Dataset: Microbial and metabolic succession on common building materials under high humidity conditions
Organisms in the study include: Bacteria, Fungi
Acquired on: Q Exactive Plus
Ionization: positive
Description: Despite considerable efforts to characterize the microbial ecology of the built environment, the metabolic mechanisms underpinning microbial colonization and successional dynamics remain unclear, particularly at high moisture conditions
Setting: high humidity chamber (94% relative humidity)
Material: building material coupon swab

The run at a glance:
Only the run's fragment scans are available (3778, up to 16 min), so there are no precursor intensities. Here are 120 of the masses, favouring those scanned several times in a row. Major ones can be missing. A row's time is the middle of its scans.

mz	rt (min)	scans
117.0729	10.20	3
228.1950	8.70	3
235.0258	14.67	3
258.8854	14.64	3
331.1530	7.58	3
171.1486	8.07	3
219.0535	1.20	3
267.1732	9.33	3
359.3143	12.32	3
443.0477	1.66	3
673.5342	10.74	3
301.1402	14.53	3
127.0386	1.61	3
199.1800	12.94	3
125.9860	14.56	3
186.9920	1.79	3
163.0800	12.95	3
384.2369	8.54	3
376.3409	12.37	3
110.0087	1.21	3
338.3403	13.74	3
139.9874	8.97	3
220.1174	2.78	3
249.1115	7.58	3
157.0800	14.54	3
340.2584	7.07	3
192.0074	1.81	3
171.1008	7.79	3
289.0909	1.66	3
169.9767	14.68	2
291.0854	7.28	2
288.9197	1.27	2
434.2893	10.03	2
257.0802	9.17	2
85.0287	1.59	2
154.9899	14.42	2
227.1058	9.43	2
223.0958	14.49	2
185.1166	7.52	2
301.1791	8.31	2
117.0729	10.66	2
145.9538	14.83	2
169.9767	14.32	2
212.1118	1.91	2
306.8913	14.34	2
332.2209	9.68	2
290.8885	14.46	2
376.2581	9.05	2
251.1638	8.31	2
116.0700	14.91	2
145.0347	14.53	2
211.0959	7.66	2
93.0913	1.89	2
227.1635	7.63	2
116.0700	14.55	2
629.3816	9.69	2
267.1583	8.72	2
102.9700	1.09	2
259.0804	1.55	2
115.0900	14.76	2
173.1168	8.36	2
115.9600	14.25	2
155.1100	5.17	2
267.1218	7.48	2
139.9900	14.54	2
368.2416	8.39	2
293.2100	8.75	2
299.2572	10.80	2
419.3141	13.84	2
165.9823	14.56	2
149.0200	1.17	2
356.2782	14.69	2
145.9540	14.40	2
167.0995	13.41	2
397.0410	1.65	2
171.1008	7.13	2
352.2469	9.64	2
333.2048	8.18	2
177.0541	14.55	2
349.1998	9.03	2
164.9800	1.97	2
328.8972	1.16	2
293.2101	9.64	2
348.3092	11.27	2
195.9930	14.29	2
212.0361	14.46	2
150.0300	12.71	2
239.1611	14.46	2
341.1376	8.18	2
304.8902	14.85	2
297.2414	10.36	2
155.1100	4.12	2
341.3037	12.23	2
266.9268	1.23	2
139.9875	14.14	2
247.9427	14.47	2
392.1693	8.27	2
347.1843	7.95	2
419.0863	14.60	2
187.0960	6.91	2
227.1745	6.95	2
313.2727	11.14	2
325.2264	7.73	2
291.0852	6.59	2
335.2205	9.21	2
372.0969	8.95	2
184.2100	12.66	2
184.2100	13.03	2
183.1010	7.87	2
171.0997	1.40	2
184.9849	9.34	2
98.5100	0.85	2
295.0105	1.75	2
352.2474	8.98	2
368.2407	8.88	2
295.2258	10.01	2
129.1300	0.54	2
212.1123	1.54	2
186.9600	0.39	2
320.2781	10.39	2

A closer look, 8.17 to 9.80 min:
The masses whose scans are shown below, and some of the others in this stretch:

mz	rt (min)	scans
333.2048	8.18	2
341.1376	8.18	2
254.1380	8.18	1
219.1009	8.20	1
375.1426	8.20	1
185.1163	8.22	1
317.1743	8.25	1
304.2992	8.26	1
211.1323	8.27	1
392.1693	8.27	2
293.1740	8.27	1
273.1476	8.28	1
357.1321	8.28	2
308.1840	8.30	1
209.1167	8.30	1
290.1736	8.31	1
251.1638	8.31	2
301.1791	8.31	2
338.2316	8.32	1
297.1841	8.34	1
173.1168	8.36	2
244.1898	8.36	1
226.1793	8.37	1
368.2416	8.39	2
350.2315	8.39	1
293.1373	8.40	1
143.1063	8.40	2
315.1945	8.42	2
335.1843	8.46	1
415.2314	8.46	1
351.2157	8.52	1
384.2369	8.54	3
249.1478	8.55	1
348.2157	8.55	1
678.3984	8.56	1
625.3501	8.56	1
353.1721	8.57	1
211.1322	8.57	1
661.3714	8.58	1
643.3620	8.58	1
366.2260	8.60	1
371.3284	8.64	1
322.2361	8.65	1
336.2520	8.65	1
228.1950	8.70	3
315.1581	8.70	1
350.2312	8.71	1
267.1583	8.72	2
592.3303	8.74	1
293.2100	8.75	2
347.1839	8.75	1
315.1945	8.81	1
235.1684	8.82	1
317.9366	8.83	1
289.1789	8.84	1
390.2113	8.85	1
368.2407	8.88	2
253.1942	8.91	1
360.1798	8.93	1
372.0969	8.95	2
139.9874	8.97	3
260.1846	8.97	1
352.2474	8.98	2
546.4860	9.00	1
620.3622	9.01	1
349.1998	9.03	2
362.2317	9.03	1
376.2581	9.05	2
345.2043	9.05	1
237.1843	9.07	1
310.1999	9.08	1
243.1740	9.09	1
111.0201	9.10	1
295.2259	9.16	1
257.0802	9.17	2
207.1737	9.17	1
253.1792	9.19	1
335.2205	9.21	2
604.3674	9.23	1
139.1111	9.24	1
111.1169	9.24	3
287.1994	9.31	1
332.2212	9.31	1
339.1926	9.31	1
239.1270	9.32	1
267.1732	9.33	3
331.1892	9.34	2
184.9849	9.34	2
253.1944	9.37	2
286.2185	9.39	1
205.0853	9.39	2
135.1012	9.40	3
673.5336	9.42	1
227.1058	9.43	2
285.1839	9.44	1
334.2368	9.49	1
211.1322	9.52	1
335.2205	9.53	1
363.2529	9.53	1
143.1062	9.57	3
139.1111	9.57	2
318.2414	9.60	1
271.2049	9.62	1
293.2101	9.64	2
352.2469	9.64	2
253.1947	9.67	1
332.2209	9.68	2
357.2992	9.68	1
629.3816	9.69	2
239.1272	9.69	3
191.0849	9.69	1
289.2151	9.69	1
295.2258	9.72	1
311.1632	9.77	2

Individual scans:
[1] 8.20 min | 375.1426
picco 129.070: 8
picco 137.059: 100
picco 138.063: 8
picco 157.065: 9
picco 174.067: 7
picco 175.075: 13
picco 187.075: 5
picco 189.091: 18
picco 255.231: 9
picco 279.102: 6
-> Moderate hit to Nortrachelogenin, COc1cc(CC2COC(=O)C2(O)Cc2ccc(O)c(OC)c2)ccc1O; C20H22O7 as [M+H]+. The formula is firmer than the structure. Belongs to Furanoid lignans.
Annotated peaks: 129.070 C10H9+; 137.059 C8H9O2+; 157.065 C11H9O+; 175.075 C11H11O2+; 187.075 C12H11O2+; 189.091 C12H13O2+; 279.102 C18H15O3+

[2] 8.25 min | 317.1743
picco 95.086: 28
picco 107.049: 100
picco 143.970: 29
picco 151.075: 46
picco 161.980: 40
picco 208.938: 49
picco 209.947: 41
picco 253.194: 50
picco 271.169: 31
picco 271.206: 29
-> The ion is C19H25O4+. Confidence 0.98.
Annotated peaks: 95.086 C7H11+; 107.049 C7H7O+; 151.075 C9H11O2+; 271.169 C18H23O2+

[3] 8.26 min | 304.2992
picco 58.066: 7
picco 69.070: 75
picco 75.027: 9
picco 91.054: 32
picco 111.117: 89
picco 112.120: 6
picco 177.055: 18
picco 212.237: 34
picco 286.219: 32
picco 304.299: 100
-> [M]+ of C21H38N: Benzododecinium, CCCCCCCCCCCC[N+](C)(C)Cc1ccccc1, or an isomer much like it. Confidence 0.91. Class: Benzene and substituted derivatives.
Annotated peaks: 58.066 C3H8N+; 69.070 C5H9+; 91.054 C7H7+; 111.117 C8H15+; 212.237 C14H30N+; 304.299 precursor

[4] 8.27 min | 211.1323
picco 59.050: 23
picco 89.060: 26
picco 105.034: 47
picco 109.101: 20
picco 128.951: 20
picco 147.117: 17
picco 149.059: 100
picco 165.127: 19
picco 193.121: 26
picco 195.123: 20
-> The ion is C12H19O3+. Confidence 1.00.
Annotated peaks: 59.050 C3H7O+; 105.034 C7H5O+; 109.101 C8H13+; 147.117 C11H15+; 149.059 C9H9O2+; 165.127 C11H17O+

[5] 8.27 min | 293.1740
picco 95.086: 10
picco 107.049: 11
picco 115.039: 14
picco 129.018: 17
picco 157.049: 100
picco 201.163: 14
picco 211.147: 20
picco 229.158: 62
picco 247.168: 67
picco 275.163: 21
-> C17H25O4+; most likely C17H24O4 as [M+H]+. No structure assigned. Confidence 0.88.
Candidates for C17H24O4 [M+H]+, with the chance of each: Aquilarabietic acid K, CC1(C(=O)O)CCCC2(C)C3CCC(=O)CC3C(=O)CC12: 0.21; CC1(C(=O)O)CCCC2(C)C1CCC13OC1C(=O)CCC23: 0.04; something else: 0.75
Annotated peaks: 95.086 C7H11+; 107.049 C7H7O+; 115.039 C5H7O3+; 129.018 C5H5O4+; 157.049 C7H9O4+; 201.163 C15H21+; 211.147 C16H19+; 229.158 C16H21O+; 247.168 C16H23O2+; 275.163 C17H23O3+

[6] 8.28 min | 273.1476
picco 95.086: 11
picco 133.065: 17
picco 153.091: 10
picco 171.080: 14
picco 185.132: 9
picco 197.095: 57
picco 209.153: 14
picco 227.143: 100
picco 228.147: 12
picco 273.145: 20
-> The ion is C17H21O3+. Confidence 1.00.
Annotated peaks: 95.086 C7H11+; 133.065 C9H9O+; 153.091 C9H13O2+; 171.080 C12H11O+; 185.132 C14H17+; 197.095 C14H13O+; 227.143 C16H19O+; 273.145 precursor

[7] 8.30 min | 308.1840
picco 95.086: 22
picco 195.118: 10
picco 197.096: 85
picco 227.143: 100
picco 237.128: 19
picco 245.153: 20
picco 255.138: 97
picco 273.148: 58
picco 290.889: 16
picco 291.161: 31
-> C17H26NO4+; most likely C17H22O4 as [M+NH4]+. No structure assigned. Confidence 0.97.
Candidates for C17H22O4 [M+NH4]+, with the chance of each: Platensic Acid, CC12CC34C=CC(=O)C(C)(CCC(=O)O)C3C(CC1C4)O2: 0.22; CC12CC3CC4(C=CC(=O)C(C)(CCC(=O)O)C4C3O1)C2: 0.17; 13-Hydroxyplatencinic Acid, C=C1CC23C=CC(=O)C(C)(CCC(=O)O)C2CC1CC3O: 0.06; something else: 0.55
Annotated peaks: 95.086 C7H11+; 195.118 C15H15+; 197.096 C14H13O+; 227.143 C16H19O+; 237.128 C17H17O+; 245.153 C16H21O2+; 255.138 C17H19O2+; 273.148 C17H21O3+

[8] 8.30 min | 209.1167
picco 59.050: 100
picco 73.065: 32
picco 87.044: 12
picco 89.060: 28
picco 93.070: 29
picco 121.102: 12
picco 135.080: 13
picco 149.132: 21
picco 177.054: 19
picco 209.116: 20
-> The ion is C12H17O3+. Confidence 1.00.
Annotated peaks: 59.050 C3H7O+; 73.065 C4H9O+; 87.044 C4H7O2+; 93.070 C7H9+; 121.102 C9H13+; 135.080 C9H11O+; 209.116 precursor

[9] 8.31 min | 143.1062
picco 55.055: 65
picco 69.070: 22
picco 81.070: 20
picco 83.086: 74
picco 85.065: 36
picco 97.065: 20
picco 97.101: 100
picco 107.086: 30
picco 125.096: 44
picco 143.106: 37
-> C8H15O2+; most likely C8H14O2 as [M+H]+. No structure assigned. Confidence 0.96.
Candidates for C8H14O2 [M+H]+, with the chance of each: CCCC1CCCC(=O)O1: 0.15; Cyclohexyl acetate, CC(=O)OC1CCCCC1: 0.07; hex-2-enyl acetate, CCCC=CCOC(C)=O: 0.03; something else: 0.75
Annotated peaks: 55.055 C4H7+; 69.070 C5H9+; 81.070 C6H9+; 83.086 C6H11+; 85.065 C5H9O+; 97.065 C6H9O+; 97.101 C7H13+; 107.086 C8H11+; 125.096 C8H13O+; 143.106 precursor

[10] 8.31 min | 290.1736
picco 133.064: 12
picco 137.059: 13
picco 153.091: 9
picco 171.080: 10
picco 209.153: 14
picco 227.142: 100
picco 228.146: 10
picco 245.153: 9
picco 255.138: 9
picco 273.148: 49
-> Best ion formula, uncertain: C17H24NO3+. Confidence 0.81.
Annotated peaks: 133.064 C9H9O+; 137.059 C8H9O2+; 153.091 C9H13O2+; 171.080 C12H11O+; 209.153 C13H21O2+; 227.142 C16H19O+; 245.153 C16H21O2+; 255.138 C17H19O2+; 273.148 C17H21O3+

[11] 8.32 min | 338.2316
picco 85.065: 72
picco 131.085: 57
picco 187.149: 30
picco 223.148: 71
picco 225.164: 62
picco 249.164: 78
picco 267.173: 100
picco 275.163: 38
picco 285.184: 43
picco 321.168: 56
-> C19H32NO4+; most likely C19H28O4 as [M+NH4]+. No structure assigned. Confidence 0.93.
Candidates for C19H28O4 [M+NH4]+, with the chance of each: Monacolin J, CC1C=C2C=CC(C)C(CCC3CC(O)CC(=O)O3)C2C(O)C1: 0.08; CC12CCC(O)CC1=CC(O)C1C2CCC2(C)C(=O)CC(O)C12: 0.07; CC12CC(O)C3C(C(O)C=C4CC(O)CCC43C)C1CCC2=O: 0.06; something else: 0.79
Annotated peaks: 85.065 C5H9O+; 131.085 C10H11+; 187.149 C14H19+; 223.148 C17H19+; 225.164 C17H21+; 249.164 C19H21+; 267.173 C19H23O+; 275.163 C17H23O3+; 285.184 C19H25O2+

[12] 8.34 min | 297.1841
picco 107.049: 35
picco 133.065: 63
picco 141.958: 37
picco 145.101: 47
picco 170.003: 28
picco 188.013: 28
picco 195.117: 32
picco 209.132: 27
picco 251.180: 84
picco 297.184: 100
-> The ion is C20H25O2+. Confidence 0.96.
Annotated peaks: 107.049 C7H7O+; 133.065 C9H9O+; 145.101 C11H13+; 195.117 C15H15+; 209.132 C16H17+; 251.180 C19H23+; 297.184 precursor

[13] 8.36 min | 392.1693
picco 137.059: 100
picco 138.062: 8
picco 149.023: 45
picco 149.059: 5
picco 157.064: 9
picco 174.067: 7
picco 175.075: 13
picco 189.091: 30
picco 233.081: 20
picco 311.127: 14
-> Comes out with scan 1, and the two masses fit one molecule, C20H22O7, as [M+H]+ there and [M+NH4]+ here. [M+NH4]+ of C20H22O7. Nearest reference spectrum Nortrachelogenin, COc1cc(CC2COC(=O)C2(O)Cc2ccc(O)c(OC)c2)ccc1O; the fit is partial, so an isomer is as likely.
Annotated peaks: 137.059 C8H9O2+; 149.059 C9H9O2+; 157.064 C11H9O+; 175.075 C11H11O2+; 189.091 C12H13O2+; 233.081 C13H13O4+; 311.127 C19H19O4+

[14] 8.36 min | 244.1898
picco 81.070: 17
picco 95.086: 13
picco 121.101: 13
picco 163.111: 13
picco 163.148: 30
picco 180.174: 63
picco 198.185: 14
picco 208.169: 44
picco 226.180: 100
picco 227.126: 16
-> C13H26NO3+; most likely C13H25NO3 as [M+H]+. No structure assigned. Confidence 0.96. Class: Fatty Acyls.
Candidates for C13H25NO3 [M+H]+, with the chance of each: 13-amino-13-oxotridecanoic acid, NC(=O)CCCCCCCCCCCC(=O)O (in silico): 0.21; something else: 0.79
Annotated peaks: 81.070 C6H9+; 95.086 C7H11+; 121.101 C9H13+; 163.111 C11H15O+; 163.148 C12H19+; 180.174 C12H22N+; 198.185 C12H24NO+; 208.169 C13H22NO+; 226.180 C13H24NO2+

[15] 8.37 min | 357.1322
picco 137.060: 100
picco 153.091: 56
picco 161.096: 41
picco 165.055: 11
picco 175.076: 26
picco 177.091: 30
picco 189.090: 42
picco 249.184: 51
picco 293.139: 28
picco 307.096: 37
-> C20H21O6+; most likely C20H20O6 as [M+H]+. No structure assigned. Confidence 1.00.
Candidates, with the chance of each: Conidendrin, COc1cc(C2c3cc(O)c(OC)cc3CC3C(=O)OCC32)ccc1O as [M+H]+: 0.40; Acutissimalignan b, COc1cc(C=C2C(=O)OCC2Cc2ccc(O)c(OC)c2)ccc1O as [M+H]+: 0.22; Nortrachelogenin, COc1cc(CC2COC(=O)C2(O)Cc2ccc(O)c(OC)c2)ccc1O as [M+H-H2O]+: 0.10; Hydroxymatairesinol, COc1cc(CC2C(=O)OCC2C(O)c2ccc(O)c(OC)c2)ccc1O as [M+H-H2O]+: 0.05; something else: 0.23
Annotated peaks: 137.060 C8H9O2+; 153.091 C9H13O2+; 161.096 C11H13O+; 165.055 C9H9O3+; 175.076 C11H11O2+; 177.091 C11H13O2+; 189.090 C12H13O2+; 307.096 C19H15O4+

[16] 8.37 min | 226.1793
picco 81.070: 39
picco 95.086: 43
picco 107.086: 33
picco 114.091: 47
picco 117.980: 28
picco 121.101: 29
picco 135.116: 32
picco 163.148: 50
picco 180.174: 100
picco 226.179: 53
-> Appears at about the same time as scan 14, and together they fit one molecule, C13H25NO3, as [M+H]+ there and [M+H-H2O]+ here. So this ion is probably C13H24NO2+.
Annotated peaks: 81.070 C6H9+; 95.086 C7H11+; 107.086 C8H11+; 114.091 C6H12NO+; 121.101 C9H13+; 135.116 C10H15+; 163.148 C12H19+; 180.174 C12H22N+; 226.179 precursor

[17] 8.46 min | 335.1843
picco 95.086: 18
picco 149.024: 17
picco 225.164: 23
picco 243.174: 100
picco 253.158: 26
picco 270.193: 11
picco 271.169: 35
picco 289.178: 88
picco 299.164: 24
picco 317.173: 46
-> The ion is C19H27O5+. Confidence 0.99.
Annotated peaks: 95.086 C7H11+; 149.024 C8H5O3+; 225.164 C17H21+; 243.174 C17H23O+; 253.158 C18H21O+; 271.169 C18H23O2+; 289.178 C18H25O3+; 299.164 C19H23O3+; 317.173 C19H25O4+

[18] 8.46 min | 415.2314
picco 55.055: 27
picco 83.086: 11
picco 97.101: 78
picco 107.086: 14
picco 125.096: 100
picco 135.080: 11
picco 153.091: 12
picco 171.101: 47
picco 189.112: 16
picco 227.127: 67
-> The ion is C21H35O8+. Confidence 0.96.
Annotated peaks: 55.055 C4H7+; 83.086 C6H11+; 97.101 C7H13+; 107.086 C8H11+; 125.096 C8H13O+; 135.080 C9H11O+; 153.091 C9H13O2+; 171.101 C9H15O3+; 189.112 C9H17O4+; 227.127 C12H19O4+

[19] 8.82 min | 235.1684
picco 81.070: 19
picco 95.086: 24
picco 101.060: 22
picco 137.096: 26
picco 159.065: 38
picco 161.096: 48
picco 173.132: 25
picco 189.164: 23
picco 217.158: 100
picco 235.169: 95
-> The ion is C15H23O2+. Confidence 1.00.
Annotated peaks: 81.070 C6H9+; 95.086 C7H11+; 101.060 C5H9O2+; 137.096 C9H13O+; 161.096 C11H13O+; 173.132 C13H17+; 189.164 C14H21+; 217.158 C15H21O+; 235.169 precursor

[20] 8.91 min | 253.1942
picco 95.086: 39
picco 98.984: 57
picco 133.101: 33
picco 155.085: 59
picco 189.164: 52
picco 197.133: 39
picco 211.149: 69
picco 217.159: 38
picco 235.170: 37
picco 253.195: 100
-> Best ion formula, uncertain: C19H25+. Confidence 0.59.
Annotated peaks: 95.086 C7H11+; 133.101 C10H13+; 155.085 C12H11+; 189.164 C14H21+; 197.133 C15H17+; 211.149 C16H19+; 253.195 precursor

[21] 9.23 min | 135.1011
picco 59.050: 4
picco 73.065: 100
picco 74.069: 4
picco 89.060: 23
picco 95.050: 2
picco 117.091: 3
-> The ion is C6H15O3+. Confidence 1.00. Class: Organooxygen compounds.
Annotated peaks: 59.050 C3H7O+; 73.065 C4H9O+; 89.060 C4H9O2+

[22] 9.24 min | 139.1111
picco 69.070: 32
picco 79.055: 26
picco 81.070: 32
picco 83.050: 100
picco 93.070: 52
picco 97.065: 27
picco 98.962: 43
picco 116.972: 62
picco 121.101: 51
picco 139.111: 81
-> The ion is C9H15O+. Confidence 1.00.
Candidates for C9H14O [M+H]+, with the chance of each: 2,4-Nonadienal, CCCCC=CC=CC=O: 0.15; Isophorone, CC1=CC(=O)CC(C)(C)C1: 0.10; CC(C)C1C=CC(=O)CC1: 0.04; something else: 0.71
Annotated peaks: 69.070 C5H9+; 79.055 C6H7+; 81.070 C6H9+; 83.050 C5H7O+; 93.070 C7H9+; 97.065 C6H9O+; 121.101 C9H13+; 139.111 precursor

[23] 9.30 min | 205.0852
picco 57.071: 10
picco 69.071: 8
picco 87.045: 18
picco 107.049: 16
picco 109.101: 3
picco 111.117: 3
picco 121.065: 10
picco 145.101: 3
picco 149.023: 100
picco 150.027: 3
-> The ion is C12H13O3+. Confidence 1.00.
Annotated peaks: 57.071 C4H9+; 69.071 C5H9+; 87.045 C4H7O2+; 107.049 C7H7O+; 121.065 C8H9O+; 149.023 C8H5O3+

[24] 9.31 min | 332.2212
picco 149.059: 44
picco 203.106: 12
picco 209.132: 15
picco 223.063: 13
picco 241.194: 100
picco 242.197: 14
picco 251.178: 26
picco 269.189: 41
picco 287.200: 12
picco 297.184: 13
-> C20H30NO3+; most likely C20H26O3 as [M+NH4]+. No structure assigned. Confidence 0.98. Class: Prenol lipids.
Candidates for C20H26O3 [M+NH4]+, with the chance of each: CC(C)c1ccc2c(c1)C(=O)C(O)C1C(C)(C=O)CCCC21C: 0.08; CC(C)c1ccc2c(c1)C(=O)CC1C(C)(OC=O)CCCC21C: 0.06; CC(C)c1ccc2c(c1)C(=O)CC1C(C)(C(=O)O)CCCC21C: 0.05; something else: 0.81
Annotated peaks: 149.059 C9H9O2+; 203.106 C13H15O2+; 241.194 C18H25+; 251.178 C19H23+; 269.189 C19H25O+; 287.200 C19H27O2+; 297.184 C20H25O2+

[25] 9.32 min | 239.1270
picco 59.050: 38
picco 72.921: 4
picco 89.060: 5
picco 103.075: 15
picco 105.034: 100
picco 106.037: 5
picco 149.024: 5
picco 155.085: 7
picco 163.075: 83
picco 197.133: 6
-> C13H19O4+; most likely C13H18O4 as [M+H]+. No structure assigned. Confidence 0.98.
Candidates for C13H18O4 [M+H]+, with the chance of each: 2-[2-(2-methoxyethoxy)ethoxy]-1-phenylethanone, COCCOCCOCC(=O)c1ccccc1: 0.14; 1-(2-hydroxypropoxy)propan-2-yl benzoate, CC(O)COCC(C)OC(=O)c1ccccc1: 0.09; something else: 0.77
Annotated peaks: 59.050 C3H7O+; 89.060 C4H9O2+; 103.075 C5H11O2+; 105.034 C7H5O+; 155.085 C12H11+; 163.075 C10H11O2+

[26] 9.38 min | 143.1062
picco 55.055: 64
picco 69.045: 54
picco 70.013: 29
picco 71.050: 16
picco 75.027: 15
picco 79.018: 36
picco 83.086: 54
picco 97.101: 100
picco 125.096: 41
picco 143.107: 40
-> C8H15O2+; most likely C8H14O2 as [M+H]+. No structure assigned. Confidence 0.96.
Candidates for C8H14O2 [M+H]+, with the chance of each: CCCC1CCCC(=O)O1: 0.15; Cyclohexyl acetate, CC(=O)OC1CCCCC1: 0.07; hex-2-enyl acetate, CCCC=CCOC(C)=O: 0.03; something else: 0.75
Annotated peaks: 55.055 C4H7+; 83.086 C6H11+; 97.101 C7H13+; 125.096 C8H13O+; 143.107 precursor

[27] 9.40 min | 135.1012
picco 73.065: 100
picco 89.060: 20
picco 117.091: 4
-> The ion is C6H15O3+. Confidence 1.00.
Annotated peaks: 73.065 C4H9O+; 89.060 C4H9O2+; 117.091 C6H13O2+

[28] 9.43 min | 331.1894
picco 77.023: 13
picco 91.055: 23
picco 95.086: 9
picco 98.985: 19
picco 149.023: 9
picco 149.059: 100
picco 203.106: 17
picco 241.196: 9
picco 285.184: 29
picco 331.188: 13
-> C20H27O4+; most likely C20H26O4 as [M+H]+. No structure assigned. Confidence 0.76.
Annotated peaks: 77.023 C2H5O3+; 91.055 C7H7+; 95.086 C7H11+; 149.023 C8H5O3+; 149.059 C9H9O2+; 203.106 C13H15O2+; 241.196 C18H25+; 285.184 C19H25O2+; 331.188 precursor

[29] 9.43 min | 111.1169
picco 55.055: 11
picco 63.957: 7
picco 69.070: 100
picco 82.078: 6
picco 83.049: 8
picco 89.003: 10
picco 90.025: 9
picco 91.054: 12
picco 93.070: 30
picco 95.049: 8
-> The ion is C8H15+. Confidence 1.00.
Annotated peaks: 55.055 C4H7+; 69.070 C5H9+

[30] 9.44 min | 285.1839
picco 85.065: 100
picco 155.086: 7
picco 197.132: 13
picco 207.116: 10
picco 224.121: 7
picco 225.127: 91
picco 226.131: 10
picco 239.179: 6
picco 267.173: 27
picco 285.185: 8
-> The ion is C19H25O2+. Confidence 1.00.
Annotated peaks: 85.065 C5H9O+; 155.086 C12H11+; 197.132 C15H17+; 207.116 C16H15+; 225.127 C16H17O+; 239.179 C18H23+; 267.173 C19H23O+; 285.185 precursor

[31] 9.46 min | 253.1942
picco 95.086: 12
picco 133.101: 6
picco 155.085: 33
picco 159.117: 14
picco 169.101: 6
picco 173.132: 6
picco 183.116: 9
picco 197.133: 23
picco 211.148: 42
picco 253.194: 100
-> The ion is C19H25+. Confidence 1.00.
Annotated peaks: 95.086 C7H11+; 133.101 C10H13+; 155.085 C12H11+; 159.117 C12H15+; 169.101 C13H13+; 173.132 C13H17+; 197.133 C15H17+; 211.148 C16H19+; 253.194 precursor

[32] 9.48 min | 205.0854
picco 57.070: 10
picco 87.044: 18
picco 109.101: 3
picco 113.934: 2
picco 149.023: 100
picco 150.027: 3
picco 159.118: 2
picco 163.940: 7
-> The ion is C12H13O3+. Confidence 1.00.
Annotated peaks: 57.070 C4H9+; 87.044 C4H7O2+; 149.023 C8H5O3+

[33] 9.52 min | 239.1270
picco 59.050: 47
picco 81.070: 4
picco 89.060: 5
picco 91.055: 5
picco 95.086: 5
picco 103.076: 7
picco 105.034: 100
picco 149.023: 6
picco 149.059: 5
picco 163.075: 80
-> C13H19O4+; most likely C13H18O4 as [M+H]+. No structure assigned. Confidence 0.98.
Candidates for C13H18O4 [M+H]+, with the chance of each: 2-[2-(2-methoxyethoxy)ethoxy]-1-phenylethanone, COCCOCCOCC(=O)c1ccccc1: 0.14; 1-(2-hydroxypropoxy)propan-2-yl benzoate, CC(O)COCC(C)OC(=O)c1ccccc1: 0.09; something else: 0.77
Annotated peaks: 59.050 C3H7O+; 81.070 C6H9+; 89.060 C4H9O2+; 91.055 C7H7+; 95.086 C7H11+; 103.076 C5H11O2+; 105.034 C7H5O+; 149.059 C9H9O2+; 163.075 C10H11O2+

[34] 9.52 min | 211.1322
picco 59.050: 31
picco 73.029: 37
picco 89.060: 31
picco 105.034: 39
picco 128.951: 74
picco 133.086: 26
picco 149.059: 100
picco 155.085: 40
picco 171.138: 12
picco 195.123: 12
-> C12H19O3+; most likely C12H18O3 as [M+H]+. No structure assigned. Confidence 0.92.
Annotated peaks: 59.050 C3H7O+; 73.029 C3H5O2+; 105.034 C7H5O+; 149.059 C9H9O2+

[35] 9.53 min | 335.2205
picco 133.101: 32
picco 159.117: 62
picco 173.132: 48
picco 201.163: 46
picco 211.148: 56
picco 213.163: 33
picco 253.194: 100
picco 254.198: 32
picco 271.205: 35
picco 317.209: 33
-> C20H31O4+; most likely C20H30O4 as [M+H]+. No structure assigned. Confidence 0.99.
Annotated peaks: 133.101 C10H13+; 159.117 C12H15+; 173.132 C13H17+; 201.163 C15H21+; 213.163 C16H21+; 253.194 C19H25+; 271.205 C19H27O+; 317.209 C20H29O3+

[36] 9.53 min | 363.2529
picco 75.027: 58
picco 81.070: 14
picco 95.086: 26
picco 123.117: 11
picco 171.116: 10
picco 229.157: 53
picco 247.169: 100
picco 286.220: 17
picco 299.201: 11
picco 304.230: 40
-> Best ion formula, uncertain: C22H35O4+.

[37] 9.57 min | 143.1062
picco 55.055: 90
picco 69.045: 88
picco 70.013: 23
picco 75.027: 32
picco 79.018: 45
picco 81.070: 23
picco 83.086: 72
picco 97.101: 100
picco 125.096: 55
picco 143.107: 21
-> C8H15O2+; most likely C8H14O2 as [M+H]+. No structure assigned. Confidence 0.95.
Candidates for C8H14O2 [M+H]+, with the chance of each: CCCC1CCCC(=O)O1: 0.14; Cyclohexyl acetate, CC(=O)OC1CCCCC1: 0.07; hex-2-enyl acetate, CCCC=CCOC(C)=O: 0.03; something else: 0.76
Annotated peaks: 55.055 C4H7+; 81.070 C6H9+; 83.086 C6H11+; 97.101 C7H13+; 125.096 C8H13O+; 143.107 precursor

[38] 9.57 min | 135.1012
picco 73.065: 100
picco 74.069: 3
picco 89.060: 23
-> The ion is C6H15O3+. Confidence 1.00.
Annotated peaks: 73.065 C4H9O+; 89.060 C4H9O2+

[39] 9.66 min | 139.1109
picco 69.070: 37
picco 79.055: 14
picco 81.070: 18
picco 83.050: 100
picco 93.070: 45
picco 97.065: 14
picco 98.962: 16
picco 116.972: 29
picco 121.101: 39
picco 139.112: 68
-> The ion is C9H15O+. Confidence 1.00.
Candidates for C9H14O [M+H]+, with the chance of each: 2,4-Nonadienal, CCCCC=CC=CC=O: 0.15; Isophorone, CC1=CC(=O)CC(C)(C)C1: 0.10; CC(C)C1C=CC(=O)CC1: 0.04; something else: 0.71
Annotated peaks: 69.070 C5H9+; 79.055 C6H7+; 81.070 C6H9+; 83.050 C5H7O+; 93.070 C7H9+; 97.065 C6H9O+; 121.101 C9H13+; 139.112 precursor

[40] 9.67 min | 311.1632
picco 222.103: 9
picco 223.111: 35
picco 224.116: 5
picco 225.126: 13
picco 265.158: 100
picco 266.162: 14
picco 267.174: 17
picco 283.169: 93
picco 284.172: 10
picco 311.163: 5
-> The ion is C20H23O3+. Confidence 0.97.
Annotated peaks: 223.111 C16H15O+; 225.126 C16H17O+; 265.158 C19H21O+; 267.174 C19H23O+; 283.169 C19H23O2+; 311.163 precursor

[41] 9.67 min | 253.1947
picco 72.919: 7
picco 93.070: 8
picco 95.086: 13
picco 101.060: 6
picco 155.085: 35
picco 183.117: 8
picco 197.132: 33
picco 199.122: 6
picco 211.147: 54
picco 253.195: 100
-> The ion is C19H25+. Confidence 1.00.
Annotated peaks: 93.070 C7H9+; 95.086 C7H11+; 155.085 C12H11+; 183.117 C14H15+; 197.132 C15H17+; 211.147 C16H19+; 253.195 precursor

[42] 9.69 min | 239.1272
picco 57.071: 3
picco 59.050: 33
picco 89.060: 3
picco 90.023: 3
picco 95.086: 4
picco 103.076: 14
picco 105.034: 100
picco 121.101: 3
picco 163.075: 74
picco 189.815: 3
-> C13H19O4+; most likely C13H18O4 as [M+H]+. No structure assigned. Confidence 0.98.
Candidates for C13H18O4 [M+H]+, with the chance of each: 2-[2-(2-methoxyethoxy)ethoxy]-1-phenylethanone, COCCOCCOCC(=O)c1ccccc1: 0.14; 1-(2-hydroxypropoxy)propan-2-yl benzoate, CC(O)COCC(C)OC(=O)c1ccccc1: 0.09; something else: 0.77
Annotated peaks: 59.050 C3H7O+; 95.086 C7H11+; 103.076 C5H11O2+; 105.034 C7H5O+; 163.075 C10H11O2+

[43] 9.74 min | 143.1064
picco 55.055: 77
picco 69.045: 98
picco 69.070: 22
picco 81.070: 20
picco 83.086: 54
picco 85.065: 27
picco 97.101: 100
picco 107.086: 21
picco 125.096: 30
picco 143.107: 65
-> C8H15O2+; most likely C8H14O2 as [M+H]+. No structure assigned. Confidence 0.95.
Candidates for C8H14O2 [M+H]+, with the chance of each: CCCC1CCCC(=O)O1: 0.14; Cyclohexyl acetate, CC(=O)OC1CCCCC1: 0.07; hex-2-enyl acetate, CCCC=CCOC(C)=O: 0.03; something else: 0.76
Annotated peaks: 55.055 C4H7+; 69.070 C5H9+; 81.070 C6H9+; 83.086 C6H11+; 85.065 C5H9O+; 97.101 C7H13+; 107.086 C8H11+; 125.096 C8H13O+; 143.107 precursor

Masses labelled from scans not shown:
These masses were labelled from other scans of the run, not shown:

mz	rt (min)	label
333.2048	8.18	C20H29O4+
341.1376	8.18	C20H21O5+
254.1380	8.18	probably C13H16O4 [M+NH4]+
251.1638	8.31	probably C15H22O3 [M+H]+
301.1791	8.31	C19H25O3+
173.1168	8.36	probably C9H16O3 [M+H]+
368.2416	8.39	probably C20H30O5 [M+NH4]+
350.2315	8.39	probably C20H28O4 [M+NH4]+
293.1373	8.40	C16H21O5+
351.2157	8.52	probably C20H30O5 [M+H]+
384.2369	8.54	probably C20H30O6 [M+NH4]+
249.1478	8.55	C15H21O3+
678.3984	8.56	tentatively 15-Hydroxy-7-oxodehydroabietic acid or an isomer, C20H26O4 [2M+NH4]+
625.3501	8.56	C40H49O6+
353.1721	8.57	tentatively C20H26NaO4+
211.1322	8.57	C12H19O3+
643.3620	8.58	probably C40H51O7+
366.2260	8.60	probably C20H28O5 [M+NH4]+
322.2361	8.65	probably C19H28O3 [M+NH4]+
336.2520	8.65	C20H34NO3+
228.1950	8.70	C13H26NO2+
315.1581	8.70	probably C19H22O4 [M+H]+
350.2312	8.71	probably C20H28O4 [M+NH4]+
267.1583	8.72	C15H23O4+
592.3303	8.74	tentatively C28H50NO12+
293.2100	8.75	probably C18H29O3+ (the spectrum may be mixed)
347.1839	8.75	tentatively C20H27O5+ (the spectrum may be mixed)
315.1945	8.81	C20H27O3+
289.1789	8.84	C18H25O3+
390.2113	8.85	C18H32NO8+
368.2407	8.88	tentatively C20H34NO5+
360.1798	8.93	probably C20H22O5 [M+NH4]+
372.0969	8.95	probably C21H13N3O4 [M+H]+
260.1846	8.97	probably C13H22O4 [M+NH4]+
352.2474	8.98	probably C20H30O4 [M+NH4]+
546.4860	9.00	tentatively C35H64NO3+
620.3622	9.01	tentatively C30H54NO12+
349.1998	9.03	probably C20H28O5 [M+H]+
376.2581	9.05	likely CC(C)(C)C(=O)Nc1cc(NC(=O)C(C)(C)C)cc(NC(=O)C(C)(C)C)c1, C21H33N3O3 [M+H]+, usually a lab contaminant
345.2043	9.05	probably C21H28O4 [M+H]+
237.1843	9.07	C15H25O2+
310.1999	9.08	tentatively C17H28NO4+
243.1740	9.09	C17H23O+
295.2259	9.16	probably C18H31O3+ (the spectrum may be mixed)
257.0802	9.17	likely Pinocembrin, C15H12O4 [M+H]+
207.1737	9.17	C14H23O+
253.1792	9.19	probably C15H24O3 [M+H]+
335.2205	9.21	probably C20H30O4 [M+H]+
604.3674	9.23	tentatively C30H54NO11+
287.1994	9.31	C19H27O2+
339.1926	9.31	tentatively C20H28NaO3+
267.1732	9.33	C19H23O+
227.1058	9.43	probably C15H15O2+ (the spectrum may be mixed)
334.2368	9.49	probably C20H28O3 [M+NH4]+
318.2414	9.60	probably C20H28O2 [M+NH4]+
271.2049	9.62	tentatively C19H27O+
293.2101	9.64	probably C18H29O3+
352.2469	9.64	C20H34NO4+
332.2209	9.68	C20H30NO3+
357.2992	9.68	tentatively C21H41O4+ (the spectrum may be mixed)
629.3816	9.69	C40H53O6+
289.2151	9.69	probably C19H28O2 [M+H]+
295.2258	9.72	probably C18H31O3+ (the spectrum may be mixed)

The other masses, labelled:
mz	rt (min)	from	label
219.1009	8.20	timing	probably [M+H-H2O]+ of the molecule that gives 254.1380 (C13H16O4)
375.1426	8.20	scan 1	tentatively Nortrachelogenin or an isomer, C20H22O7 [M+H]+
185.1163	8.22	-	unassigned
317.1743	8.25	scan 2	C19H25O4+
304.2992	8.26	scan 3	Benzododecinium or an isomer, C21H38N [M]+, usually a lab contaminant
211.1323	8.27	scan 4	C12H19O3+
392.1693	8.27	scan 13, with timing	probably [M+NH4]+ of the molecule that gives 375.1426 (tentatively Nortrachelogenin or an isomer)
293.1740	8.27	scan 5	probably C17H24O4 [M+H]+
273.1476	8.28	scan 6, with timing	probably [M+H-H2O]+ of the molecule that gives 308.1840 (C17H22O4)
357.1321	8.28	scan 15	probably C20H20O6 [M+H]+
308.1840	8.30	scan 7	probably C17H22O4 [M+NH4]+
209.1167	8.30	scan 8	C12H17O3+
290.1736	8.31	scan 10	tentatively C17H24NO3+
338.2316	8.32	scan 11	probably C19H28O4 [M+NH4]+
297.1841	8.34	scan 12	C20H25O2+
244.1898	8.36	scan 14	probably C13H25NO3 [M+H]+
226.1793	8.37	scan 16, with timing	probably [M+H-H2O]+ of the molecule that gives 244.1898 (C13H25NO3)
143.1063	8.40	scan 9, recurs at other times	probably C8H14O2 [M+H]+ (perhaps background, or a peak's tail)
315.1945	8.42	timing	probably [M+H-2H2O]+ of the molecule that gives 368.2416 (C20H30O5)
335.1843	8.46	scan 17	C19H27O5+
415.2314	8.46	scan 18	C21H35O8+
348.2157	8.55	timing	probably [M+NH4]+ of the molecule that gives 678.3984 (tentatively 15-Hydroxy-7-oxodehydroabietic acid or an isomer)
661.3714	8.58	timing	probably [2M+H]+ of the molecule that gives 678.3984 (tentatively 15-Hydroxy-7-oxodehydroabietic acid or an isomer)
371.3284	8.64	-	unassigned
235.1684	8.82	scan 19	C15H23O2+
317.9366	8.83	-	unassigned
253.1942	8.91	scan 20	tentatively C19H25+
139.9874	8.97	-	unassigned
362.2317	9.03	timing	probably [M+NH4]+ of the molecule that gives 345.2043 (C21H28O4)
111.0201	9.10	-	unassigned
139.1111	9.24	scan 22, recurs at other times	C9H15O+ (perhaps background, or a peak's tail)
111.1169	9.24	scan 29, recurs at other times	C8H15+ (perhaps background, or a peak's tail)
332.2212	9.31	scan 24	probably C20H26O3 [M+NH4]+
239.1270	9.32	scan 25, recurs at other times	probably C13H18O4 [M+H]+ (perhaps background, or a peak's tail)
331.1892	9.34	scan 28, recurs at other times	probably C20H26O4 [M+H]+ (perhaps background, or a peak's tail)
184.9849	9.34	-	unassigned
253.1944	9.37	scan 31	C19H25+
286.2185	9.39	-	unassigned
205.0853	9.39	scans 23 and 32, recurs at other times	C12H13O3+ (perhaps background, or a peak's tail)
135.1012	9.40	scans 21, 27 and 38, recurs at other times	C6H15O3+ (perhaps background, or a peak's tail)
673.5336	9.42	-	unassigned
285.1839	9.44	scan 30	C19H25O2+
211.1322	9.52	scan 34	probably C12H18O3 [M+H]+
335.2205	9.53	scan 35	probably C20H30O4 [M+H]+
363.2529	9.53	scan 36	tentatively C22H35O4+
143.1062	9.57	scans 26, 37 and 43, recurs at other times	probably C8H14O2 [M+H]+ (perhaps background, or a peak's tail)
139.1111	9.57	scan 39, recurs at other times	C9H15O+ (perhaps background, or a peak's tail)
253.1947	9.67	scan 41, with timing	probably [M+H-2H2O]+ of the molecule that gives 289.2151 (C19H28O2)
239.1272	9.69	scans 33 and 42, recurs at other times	probably C13H18O4 [M+H]+ (perhaps background, or a peak's tail)
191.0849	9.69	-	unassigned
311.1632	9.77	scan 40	C20H23O3+

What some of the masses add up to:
- At 8.18 min, 2 masses probably come from one molecule, C13H16O4: 254.1380 [M+NH4]+ and 219.1009 [M+H-H2O]+.
- At 8.20 min, 2 masses probably come from one molecule, tentatively Nortrachelogenin or an isomer (C20H22O7): 375.1426 [M+H]+ and 392.1693 [M+NH4]+.
- At 8.30 min, 2 masses probably come from one molecule, C17H22O4: 308.1840 [M+NH4]+ and 273.1476 [M+H-H2O]+.
- At 8.36 min, 2 masses probably come from one molecule, C13H25NO3: 244.1898 [M+H]+ and 226.1793 [M+H-H2O]+.
- At 8.39 min, 2 masses probably come from one molecule, C20H30O5: 368.2416 [M+NH4]+ and 315.1945 [M+H-2H2O]+.
- At 8.56 min, 3 masses probably come from one molecule, tentatively 15-Hydroxy-7-oxodehydroabietic acid or an isomer (C20H26O4): 678.3984 [2M+NH4]+, 348.2157 [M+NH4]+ and 661.3714 [2M+H]+.
- At 9.05 min, 2 masses probably come from one molecule, C21H28O4: 345.2043 [M+H]+ and 362.2317 [M+NH4]+.
- At 9.69 min, 2 masses probably come from one molecule, C19H28O2: 289.2151 [M+H]+ and 253.1947 [M+H-2H2O]+.